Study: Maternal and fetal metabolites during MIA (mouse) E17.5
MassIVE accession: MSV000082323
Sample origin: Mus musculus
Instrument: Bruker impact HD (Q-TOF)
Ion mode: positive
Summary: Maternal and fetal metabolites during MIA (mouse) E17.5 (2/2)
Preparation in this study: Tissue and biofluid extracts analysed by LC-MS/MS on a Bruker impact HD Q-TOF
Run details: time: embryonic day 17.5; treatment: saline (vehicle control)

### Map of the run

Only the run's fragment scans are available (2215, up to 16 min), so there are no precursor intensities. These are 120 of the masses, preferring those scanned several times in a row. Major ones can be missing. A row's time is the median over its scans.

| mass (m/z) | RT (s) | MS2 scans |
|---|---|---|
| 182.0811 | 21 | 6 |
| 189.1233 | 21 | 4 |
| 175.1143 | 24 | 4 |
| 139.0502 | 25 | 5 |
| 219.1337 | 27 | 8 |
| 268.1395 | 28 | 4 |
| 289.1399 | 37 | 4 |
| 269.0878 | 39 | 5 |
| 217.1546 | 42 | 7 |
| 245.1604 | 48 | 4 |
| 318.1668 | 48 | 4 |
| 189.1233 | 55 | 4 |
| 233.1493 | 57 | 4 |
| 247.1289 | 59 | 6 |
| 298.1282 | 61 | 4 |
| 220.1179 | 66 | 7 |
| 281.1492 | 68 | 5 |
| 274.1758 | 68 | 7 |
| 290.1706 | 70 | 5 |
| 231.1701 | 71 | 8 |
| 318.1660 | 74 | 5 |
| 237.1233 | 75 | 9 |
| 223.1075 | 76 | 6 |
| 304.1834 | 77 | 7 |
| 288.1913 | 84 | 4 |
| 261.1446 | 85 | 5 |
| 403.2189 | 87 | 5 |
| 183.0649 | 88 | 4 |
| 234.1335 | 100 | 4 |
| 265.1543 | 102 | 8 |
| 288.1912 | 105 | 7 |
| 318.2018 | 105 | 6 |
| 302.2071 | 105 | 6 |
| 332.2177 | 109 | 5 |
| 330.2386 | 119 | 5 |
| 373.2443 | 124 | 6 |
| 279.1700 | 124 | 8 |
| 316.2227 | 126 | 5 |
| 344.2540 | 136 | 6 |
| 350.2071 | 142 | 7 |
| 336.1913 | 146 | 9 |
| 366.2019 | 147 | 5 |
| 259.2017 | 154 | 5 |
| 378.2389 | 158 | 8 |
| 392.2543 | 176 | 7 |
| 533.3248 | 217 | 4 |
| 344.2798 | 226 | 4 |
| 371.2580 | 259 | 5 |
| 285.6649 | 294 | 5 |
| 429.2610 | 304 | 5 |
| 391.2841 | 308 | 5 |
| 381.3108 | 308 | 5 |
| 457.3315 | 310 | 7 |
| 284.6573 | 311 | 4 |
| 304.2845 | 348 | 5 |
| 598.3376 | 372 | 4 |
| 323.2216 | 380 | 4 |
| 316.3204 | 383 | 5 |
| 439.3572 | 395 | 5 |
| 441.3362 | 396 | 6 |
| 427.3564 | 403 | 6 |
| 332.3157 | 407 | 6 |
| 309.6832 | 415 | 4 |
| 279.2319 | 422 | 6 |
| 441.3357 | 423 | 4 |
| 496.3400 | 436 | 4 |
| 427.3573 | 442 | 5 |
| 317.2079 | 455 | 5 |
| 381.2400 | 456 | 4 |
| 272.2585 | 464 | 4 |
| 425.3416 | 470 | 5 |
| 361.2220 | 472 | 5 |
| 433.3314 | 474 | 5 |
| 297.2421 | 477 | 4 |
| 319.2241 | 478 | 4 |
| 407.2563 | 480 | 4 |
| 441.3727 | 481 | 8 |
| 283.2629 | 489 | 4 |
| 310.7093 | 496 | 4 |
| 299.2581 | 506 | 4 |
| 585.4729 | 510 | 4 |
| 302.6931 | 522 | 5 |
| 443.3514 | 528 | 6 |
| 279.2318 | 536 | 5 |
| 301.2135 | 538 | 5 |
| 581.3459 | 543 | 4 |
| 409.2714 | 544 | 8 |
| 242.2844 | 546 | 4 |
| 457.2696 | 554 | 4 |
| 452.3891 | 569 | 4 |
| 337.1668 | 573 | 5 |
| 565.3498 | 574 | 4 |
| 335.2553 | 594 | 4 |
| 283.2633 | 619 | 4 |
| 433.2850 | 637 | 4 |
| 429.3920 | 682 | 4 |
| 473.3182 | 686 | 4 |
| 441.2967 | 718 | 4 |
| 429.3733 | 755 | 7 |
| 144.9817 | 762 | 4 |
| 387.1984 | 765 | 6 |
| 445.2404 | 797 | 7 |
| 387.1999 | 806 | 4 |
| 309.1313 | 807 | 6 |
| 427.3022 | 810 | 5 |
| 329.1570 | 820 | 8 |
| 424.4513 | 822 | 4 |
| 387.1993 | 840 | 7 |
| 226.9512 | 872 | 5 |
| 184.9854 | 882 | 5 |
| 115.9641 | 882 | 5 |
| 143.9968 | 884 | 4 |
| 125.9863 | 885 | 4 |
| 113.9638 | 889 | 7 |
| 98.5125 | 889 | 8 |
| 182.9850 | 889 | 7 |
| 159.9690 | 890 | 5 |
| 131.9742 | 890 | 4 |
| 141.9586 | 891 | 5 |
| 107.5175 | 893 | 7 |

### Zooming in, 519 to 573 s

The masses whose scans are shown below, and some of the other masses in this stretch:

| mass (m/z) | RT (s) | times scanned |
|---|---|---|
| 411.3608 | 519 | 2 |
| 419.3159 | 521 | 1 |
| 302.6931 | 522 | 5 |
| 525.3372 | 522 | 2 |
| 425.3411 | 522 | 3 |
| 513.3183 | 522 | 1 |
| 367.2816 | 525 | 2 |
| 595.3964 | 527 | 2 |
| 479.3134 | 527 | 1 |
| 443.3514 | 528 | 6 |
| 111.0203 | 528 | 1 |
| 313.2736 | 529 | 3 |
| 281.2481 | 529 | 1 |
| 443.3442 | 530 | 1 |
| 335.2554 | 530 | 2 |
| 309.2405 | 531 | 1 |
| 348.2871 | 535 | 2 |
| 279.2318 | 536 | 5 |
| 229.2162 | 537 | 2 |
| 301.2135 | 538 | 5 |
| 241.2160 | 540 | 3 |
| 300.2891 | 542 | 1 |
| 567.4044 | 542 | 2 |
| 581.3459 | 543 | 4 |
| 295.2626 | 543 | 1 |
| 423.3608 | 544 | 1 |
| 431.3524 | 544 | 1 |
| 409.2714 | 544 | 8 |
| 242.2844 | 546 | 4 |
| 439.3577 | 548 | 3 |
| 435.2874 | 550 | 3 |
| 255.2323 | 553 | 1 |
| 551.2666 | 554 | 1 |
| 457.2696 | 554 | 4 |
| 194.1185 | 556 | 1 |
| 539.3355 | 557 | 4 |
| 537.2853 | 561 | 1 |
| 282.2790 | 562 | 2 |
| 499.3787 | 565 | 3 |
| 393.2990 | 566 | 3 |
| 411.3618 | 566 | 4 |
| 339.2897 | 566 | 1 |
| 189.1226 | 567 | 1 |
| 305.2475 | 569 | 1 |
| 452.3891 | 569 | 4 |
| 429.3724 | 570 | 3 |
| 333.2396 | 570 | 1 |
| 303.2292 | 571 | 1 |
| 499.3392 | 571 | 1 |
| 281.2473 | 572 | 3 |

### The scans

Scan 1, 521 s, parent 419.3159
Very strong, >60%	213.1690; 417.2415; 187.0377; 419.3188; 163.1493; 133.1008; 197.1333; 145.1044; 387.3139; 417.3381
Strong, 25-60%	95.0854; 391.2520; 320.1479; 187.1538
Ion formula probably C26H43O4+. Some main peaks are unassigned, so the spectrum may be mixed.

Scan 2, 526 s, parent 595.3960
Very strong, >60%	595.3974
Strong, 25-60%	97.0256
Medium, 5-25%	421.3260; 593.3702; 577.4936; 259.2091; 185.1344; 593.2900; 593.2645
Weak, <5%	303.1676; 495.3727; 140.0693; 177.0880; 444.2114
Unknown.

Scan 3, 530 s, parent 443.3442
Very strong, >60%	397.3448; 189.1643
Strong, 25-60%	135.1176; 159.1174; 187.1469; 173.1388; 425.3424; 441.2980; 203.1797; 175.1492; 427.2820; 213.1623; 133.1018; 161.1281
Small ions: 173.1388 C7H17N4O+, 161.1281 C7H17N2O2+, 159.1174 C12H15+, 133.1018 C10H13+.

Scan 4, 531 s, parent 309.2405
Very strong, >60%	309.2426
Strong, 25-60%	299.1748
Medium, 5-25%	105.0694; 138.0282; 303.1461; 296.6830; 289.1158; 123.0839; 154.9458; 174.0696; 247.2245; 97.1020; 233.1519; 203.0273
Small ions: 105.0694 C8H9+.

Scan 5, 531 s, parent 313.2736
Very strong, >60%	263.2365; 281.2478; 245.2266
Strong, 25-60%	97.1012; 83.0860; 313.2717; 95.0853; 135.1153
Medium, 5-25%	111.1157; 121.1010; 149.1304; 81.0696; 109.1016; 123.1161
The ion is C19H37O3+.
Peaks:
  81.0696 = C6H9+
  83.0860 = C6H11+
  95.0853 = C7H11+
  97.1012 = C7H13+
  109.1016 = C8H13+
  121.1010 = C9H13+
  123.1161 = C9H15+
  245.2266 = C18H29+
  263.2365 = C18H31O+
  281.2478 = C18H33O2+ (loss of CH4O)
  313.2717 = C19H37O3+ precursor

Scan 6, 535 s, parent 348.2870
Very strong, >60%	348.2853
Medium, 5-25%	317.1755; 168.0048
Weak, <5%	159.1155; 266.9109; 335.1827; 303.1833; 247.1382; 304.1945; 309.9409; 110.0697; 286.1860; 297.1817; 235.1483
The ion is C20H39NNaO2+. Another ion of the same compound would help confirm this.

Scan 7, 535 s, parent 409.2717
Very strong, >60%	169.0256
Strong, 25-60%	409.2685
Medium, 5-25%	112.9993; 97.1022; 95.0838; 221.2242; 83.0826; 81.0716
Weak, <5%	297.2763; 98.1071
Ranked ion formulas (unconfirmed): C20H42O6P+, score 0.10.

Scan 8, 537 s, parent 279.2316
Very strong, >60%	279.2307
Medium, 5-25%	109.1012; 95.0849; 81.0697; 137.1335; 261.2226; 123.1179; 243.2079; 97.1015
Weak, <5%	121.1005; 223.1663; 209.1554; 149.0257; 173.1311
Ion C18H31O2+, likely [M+H]+ of C18H30O2; structure open. This scan alone may not settle the call.
Peaks:
  81.0697 = C6H9+
  95.0849 = C7H11+
  97.1015 = C7H13+
  109.1012 = C8H13+
  121.1005 = C9H13+
  279.2307 = C18H31O2+ precursor

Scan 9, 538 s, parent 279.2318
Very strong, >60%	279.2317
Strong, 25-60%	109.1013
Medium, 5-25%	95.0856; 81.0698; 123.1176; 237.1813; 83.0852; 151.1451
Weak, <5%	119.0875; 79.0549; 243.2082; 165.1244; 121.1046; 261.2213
The ion is C18H31O2+.
Peaks:
  79.0549 = C6H7+
  81.0698 = C6H9+
  83.0852 = C6H11+
  95.0856 = C7H11+
  109.1013 = C8H13+
  123.1176 = C9H15+
  261.2213 = C18H29O+ (loss of H2O)
  279.2317 = C18H31O2+ precursor

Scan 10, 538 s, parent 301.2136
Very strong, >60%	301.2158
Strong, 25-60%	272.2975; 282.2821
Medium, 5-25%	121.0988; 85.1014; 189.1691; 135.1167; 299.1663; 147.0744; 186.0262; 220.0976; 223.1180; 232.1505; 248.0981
Elutes with scan 8, and together they fit one molecule, C18H30O2, as [M+H]+ there and [M+Na]+ here. From this scan alone: Small ions: 135.1167 C10H15+, 85.1014 C6H13+.

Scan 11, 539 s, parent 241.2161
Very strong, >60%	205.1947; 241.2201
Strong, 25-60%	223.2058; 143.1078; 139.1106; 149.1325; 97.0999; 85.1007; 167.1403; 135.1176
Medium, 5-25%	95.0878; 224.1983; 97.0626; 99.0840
Mass differences fit H2O to 223.2058, 2 H2O to 205.1947. Small ions: 85.1007 C6H13+.

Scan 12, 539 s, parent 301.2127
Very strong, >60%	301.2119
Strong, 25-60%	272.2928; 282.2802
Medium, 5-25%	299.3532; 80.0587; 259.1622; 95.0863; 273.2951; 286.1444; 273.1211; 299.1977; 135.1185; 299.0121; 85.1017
Comes out with scan 8, and together they fit one molecule, C18H30O2, as [M+H]+ there and [M+Na]+ here. The ion is then C18H30NaO2+.

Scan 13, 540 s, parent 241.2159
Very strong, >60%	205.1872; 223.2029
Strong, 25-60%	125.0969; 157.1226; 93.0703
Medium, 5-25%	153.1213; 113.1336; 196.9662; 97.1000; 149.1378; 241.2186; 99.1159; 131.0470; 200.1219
Ion formula probably C15H29O2+.

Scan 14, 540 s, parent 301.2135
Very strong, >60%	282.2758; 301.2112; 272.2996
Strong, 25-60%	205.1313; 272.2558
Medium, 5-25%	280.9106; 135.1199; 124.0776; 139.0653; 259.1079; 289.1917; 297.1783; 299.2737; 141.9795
Elutes with scan 8, and together they fit one molecule, C18H30O2, as [M+H]+ there and [M+Na]+ here. The ion is then C18H30NaO2+.

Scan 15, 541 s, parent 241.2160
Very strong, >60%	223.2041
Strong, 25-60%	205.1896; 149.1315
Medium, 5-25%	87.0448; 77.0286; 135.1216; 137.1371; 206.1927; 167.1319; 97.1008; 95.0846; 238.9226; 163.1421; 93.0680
Ion formula probably C15H29O2+.

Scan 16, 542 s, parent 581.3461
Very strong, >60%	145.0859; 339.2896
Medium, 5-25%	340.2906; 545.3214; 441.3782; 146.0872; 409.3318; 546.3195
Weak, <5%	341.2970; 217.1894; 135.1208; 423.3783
Ion C28H54O10P+, likely [M+H]+ of C28H53O10P; structure open. Class: Glycerophospholipids.
Peaks:
  145.0859 = C7H13O3+
  339.2896 = C21H39O3+
  409.3318 = C25H45O4+
  545.3214 = C28H50O8P+ (loss of 2 H2O)

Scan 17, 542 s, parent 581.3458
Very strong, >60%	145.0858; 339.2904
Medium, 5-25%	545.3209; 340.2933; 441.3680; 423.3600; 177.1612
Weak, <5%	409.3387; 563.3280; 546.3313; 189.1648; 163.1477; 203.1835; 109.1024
Ion C28H54O10P+, likely [M+H]+ of C28H53O10P; structure open. Class: Glycerophospholipids.
Peaks:
  145.0858 = C7H13O3+
  339.2904 = C21H39O3+

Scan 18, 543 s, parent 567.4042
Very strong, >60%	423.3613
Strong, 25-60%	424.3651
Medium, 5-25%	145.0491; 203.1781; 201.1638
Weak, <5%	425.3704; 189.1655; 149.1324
Ion formula probably C36H55O5+. Another ion of the same compound would help confirm this.
Peaks:
  145.0491 = C6H9O4+
  201.1638 = C15H21+
  423.3613 = C30H47O+

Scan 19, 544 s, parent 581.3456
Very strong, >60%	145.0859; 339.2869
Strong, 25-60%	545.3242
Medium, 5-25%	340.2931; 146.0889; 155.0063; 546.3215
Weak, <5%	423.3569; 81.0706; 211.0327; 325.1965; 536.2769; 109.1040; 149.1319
Mass differences fit 2 H2O to 545.3242. Small ions: 145.0859 C7H13O3+.

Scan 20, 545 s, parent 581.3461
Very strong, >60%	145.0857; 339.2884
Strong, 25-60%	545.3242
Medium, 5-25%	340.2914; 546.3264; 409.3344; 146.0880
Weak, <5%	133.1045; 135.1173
Ion C28H54O10P+, likely [M+H]+ of C28H53O10P; structure open. Class: Glycerophospholipids.
Peaks:
  135.1173 = C10H15+
  145.0857 = C7H13O3+
  339.2884 = C21H39O3+
  545.3242 = C28H50O8P+ (loss of 2 H2O)

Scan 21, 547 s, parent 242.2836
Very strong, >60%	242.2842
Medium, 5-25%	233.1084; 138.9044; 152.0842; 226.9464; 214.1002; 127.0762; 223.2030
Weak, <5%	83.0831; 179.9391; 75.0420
Ion formula probably C16H36N+.

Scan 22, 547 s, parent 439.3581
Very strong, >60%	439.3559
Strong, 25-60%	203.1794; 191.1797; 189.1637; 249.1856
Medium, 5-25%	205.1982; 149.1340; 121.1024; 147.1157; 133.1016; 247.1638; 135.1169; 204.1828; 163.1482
Ion formula probably C30H47O2+. This scan alone may not settle the call.
Peaks:
  133.1016 = C10H13+
  135.1169 = C10H15+
  163.1482 = C12H19+
  189.1637 = C14H21+
  191.1797 = C14H23+
  203.1794 = C15H23+
  249.1856 = C16H25O2+
  439.3559 = C30H47O2+ precursor

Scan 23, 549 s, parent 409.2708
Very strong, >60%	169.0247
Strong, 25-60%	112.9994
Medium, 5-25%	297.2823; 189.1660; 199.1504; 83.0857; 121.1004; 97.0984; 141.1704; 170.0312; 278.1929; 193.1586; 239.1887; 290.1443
Small ions: 169.0247 C6H5N2O4+, 121.1004 C9H13+, 83.0857 C6H11+.

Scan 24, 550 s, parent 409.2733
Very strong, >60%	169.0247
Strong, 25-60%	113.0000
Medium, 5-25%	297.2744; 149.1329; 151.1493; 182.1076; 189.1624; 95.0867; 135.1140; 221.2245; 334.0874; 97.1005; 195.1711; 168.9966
Small ions: 169.0247 C6H5N2O4+, 149.1329 C11H17+, 97.1005 C7H13+.

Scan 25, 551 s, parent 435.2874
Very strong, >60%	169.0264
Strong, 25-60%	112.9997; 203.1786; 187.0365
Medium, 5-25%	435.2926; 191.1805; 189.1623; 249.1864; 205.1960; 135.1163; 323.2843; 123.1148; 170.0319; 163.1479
Ion formula probably C22H44O6P+.
Peaks:
  112.9997 = CH6O4P+
  135.1163 = C10H15+
  163.1479 = C12H19+
  169.0264 = C4H10O5P+
  187.0365 = C4H12O6P+
  203.1786 = C15H23+
Ranked candidates for C22H43O6P [M+H]+:
  CCCCCC=CCC=CCCCCCCCCOCC(O)COP(=O)(O)OC (in silico), p=17%
  other, p=83%

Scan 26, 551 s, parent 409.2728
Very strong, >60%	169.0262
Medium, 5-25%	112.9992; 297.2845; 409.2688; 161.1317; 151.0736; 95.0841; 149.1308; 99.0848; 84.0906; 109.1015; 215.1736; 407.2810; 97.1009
Small ions: 161.1317 C12H17+, 109.1015 C8H13+, 97.1009 C7H13+.

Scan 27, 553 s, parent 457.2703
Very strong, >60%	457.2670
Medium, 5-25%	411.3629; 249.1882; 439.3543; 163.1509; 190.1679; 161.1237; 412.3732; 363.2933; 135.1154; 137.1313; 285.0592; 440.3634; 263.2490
No annotation.

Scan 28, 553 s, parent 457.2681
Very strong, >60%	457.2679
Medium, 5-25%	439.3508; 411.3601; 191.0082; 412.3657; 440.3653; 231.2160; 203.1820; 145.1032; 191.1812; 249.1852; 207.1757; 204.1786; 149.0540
Unknown.

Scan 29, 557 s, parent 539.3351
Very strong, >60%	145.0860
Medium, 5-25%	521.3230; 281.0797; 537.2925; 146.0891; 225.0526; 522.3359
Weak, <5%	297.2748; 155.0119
Ion formula probably C26H52O9P+.
Peaks:
  145.0860 = C7H13O3+
  225.0526 = C7H14O6P+
  521.3230 = C26H50O8P+ (loss of H2O)

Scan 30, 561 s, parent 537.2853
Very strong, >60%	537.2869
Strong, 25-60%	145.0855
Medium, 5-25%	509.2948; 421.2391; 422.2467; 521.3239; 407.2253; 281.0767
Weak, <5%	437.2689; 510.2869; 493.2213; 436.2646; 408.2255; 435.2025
Ion formula probably C33H37N4O3+. Class: Tetrapyrroles and derivatives.
Peaks:
  145.0855 = C7H13O3+
  407.2253 = C29H29NO+•
  421.2391 = C28H29N4+
  422.2467 = C30H32NO+
  436.2646 = C31H34NO+
  437.2689 = C29H33N4+
  493.2213 = C30H29N4O3+ (loss of C3H8)
  537.2869 = C33H37N4O3+ precursor

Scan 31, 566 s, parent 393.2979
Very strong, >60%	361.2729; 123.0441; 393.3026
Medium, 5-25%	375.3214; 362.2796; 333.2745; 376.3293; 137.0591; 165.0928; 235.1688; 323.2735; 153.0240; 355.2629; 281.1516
Mass differences fit CH4O to 361.2729. Small ions: 123.0441 C7H7O2+.

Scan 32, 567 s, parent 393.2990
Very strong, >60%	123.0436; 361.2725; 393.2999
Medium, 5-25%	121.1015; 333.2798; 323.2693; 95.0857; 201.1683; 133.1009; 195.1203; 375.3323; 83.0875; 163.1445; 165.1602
The ion is C24H41O4+.
Peaks:
  95.0857 = C7H11+
  121.1015 = C9H13+
  123.0436 = C7H7O2+
  133.1009 = C10H13+
  333.2798 = C22H37O2+ (loss of C2H4O2)
  361.2725 = C23H37O3+ (loss of CH4O)
  393.2999 = C24H41O4+ precursor

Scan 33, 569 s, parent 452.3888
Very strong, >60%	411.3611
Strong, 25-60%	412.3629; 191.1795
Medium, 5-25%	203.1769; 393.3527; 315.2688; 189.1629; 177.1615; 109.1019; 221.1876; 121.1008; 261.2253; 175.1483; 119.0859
The ion is C31H50NO+. Another ion of the same compound would help confirm this.
Peaks:
  109.1019 = C8H13+
  119.0859 = C9H11+
  121.1008 = C9H13+
  175.1483 = C13H19+
  189.1629 = C14H21+
  191.1795 = C14H23+
  315.2688 = C22H35O+
  393.3527 = C29H45+ (loss of C2H5NO)
  411.3611 = C29H47O+ (loss of C2H3N)

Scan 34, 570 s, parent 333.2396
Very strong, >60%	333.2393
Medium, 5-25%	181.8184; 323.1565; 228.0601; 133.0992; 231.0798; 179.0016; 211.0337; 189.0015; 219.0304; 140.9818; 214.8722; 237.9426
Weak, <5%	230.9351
Ion formula probably C19H34NaO3+. Another ion of the same compound would help confirm this.

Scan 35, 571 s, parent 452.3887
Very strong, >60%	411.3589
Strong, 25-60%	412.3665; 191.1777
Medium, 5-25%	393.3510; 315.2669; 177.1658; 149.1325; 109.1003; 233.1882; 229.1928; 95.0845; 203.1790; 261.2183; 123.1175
The ion is C31H50NO+. Another ion of the same compound would help confirm this.

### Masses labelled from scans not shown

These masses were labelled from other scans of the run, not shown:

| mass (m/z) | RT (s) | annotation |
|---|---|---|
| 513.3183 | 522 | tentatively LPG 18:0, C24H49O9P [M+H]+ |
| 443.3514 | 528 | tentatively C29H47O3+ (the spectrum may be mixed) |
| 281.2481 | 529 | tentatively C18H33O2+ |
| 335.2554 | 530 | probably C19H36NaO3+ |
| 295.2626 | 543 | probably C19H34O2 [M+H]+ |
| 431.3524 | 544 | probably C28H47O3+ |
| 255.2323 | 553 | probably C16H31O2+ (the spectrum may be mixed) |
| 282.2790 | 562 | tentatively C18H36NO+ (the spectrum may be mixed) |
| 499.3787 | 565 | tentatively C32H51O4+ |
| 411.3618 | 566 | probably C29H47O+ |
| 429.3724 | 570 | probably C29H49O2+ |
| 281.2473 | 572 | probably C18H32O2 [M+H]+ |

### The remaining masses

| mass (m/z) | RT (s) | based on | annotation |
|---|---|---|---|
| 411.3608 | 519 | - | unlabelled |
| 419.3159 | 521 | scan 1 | tentatively C26H43O4+ (the spectrum may be mixed) |
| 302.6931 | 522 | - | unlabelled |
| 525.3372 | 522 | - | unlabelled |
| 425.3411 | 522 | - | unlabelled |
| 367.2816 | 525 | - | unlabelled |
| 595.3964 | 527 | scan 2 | unlabelled |
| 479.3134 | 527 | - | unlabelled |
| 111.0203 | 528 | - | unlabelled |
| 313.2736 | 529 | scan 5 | C19H37O3+ |
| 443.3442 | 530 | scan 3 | unlabelled |
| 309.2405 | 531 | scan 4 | unlabelled |
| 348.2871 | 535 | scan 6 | probably C20H39NNaO2+ |
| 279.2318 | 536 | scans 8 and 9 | probably C18H30O2 [M+H]+ |
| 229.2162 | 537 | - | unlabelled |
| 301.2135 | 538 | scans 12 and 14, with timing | probably [M+Na]+ of the molecule that gives 279.2318 (C18H30O2) |
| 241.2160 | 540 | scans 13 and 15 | tentatively C15H29O2+ |
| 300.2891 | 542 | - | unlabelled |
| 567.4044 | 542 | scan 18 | tentatively C36H55O5+ |
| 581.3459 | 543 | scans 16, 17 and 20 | probably C28H53O10P [M+H]+ |
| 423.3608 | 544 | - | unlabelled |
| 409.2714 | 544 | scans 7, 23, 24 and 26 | unlabelled |
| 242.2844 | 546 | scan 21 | tentatively C16H36N+ |
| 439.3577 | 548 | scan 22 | tentatively C30H47O2+ |
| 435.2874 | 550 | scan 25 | tentatively C22H44O6P+ |
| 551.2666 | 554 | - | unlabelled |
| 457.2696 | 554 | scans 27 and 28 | unlabelled |
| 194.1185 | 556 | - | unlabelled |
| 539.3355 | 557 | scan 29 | tentatively C26H52O9P+ |
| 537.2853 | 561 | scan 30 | tentatively C33H37N4O3+ |
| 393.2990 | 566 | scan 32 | C24H41O4+ |
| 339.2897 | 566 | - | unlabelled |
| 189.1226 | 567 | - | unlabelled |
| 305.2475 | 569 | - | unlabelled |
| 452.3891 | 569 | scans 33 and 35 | probably C31H50NO+ |
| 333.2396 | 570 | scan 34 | tentatively C19H34NaO3+ |
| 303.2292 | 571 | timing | probably [M+Na]+ of the molecule that gives 281.2473 (C18H32O2) |
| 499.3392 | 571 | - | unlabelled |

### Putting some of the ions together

- At 536 s, 2 masses probably come from one molecule, C18H30O2: 279.2318 [M+H]+ and 301.2135 [M+Na]+.
- At 572 s, 2 masses probably come from one molecule, C18H32O2: 281.2473 [M+H]+ and 303.2292 [M+Na]+.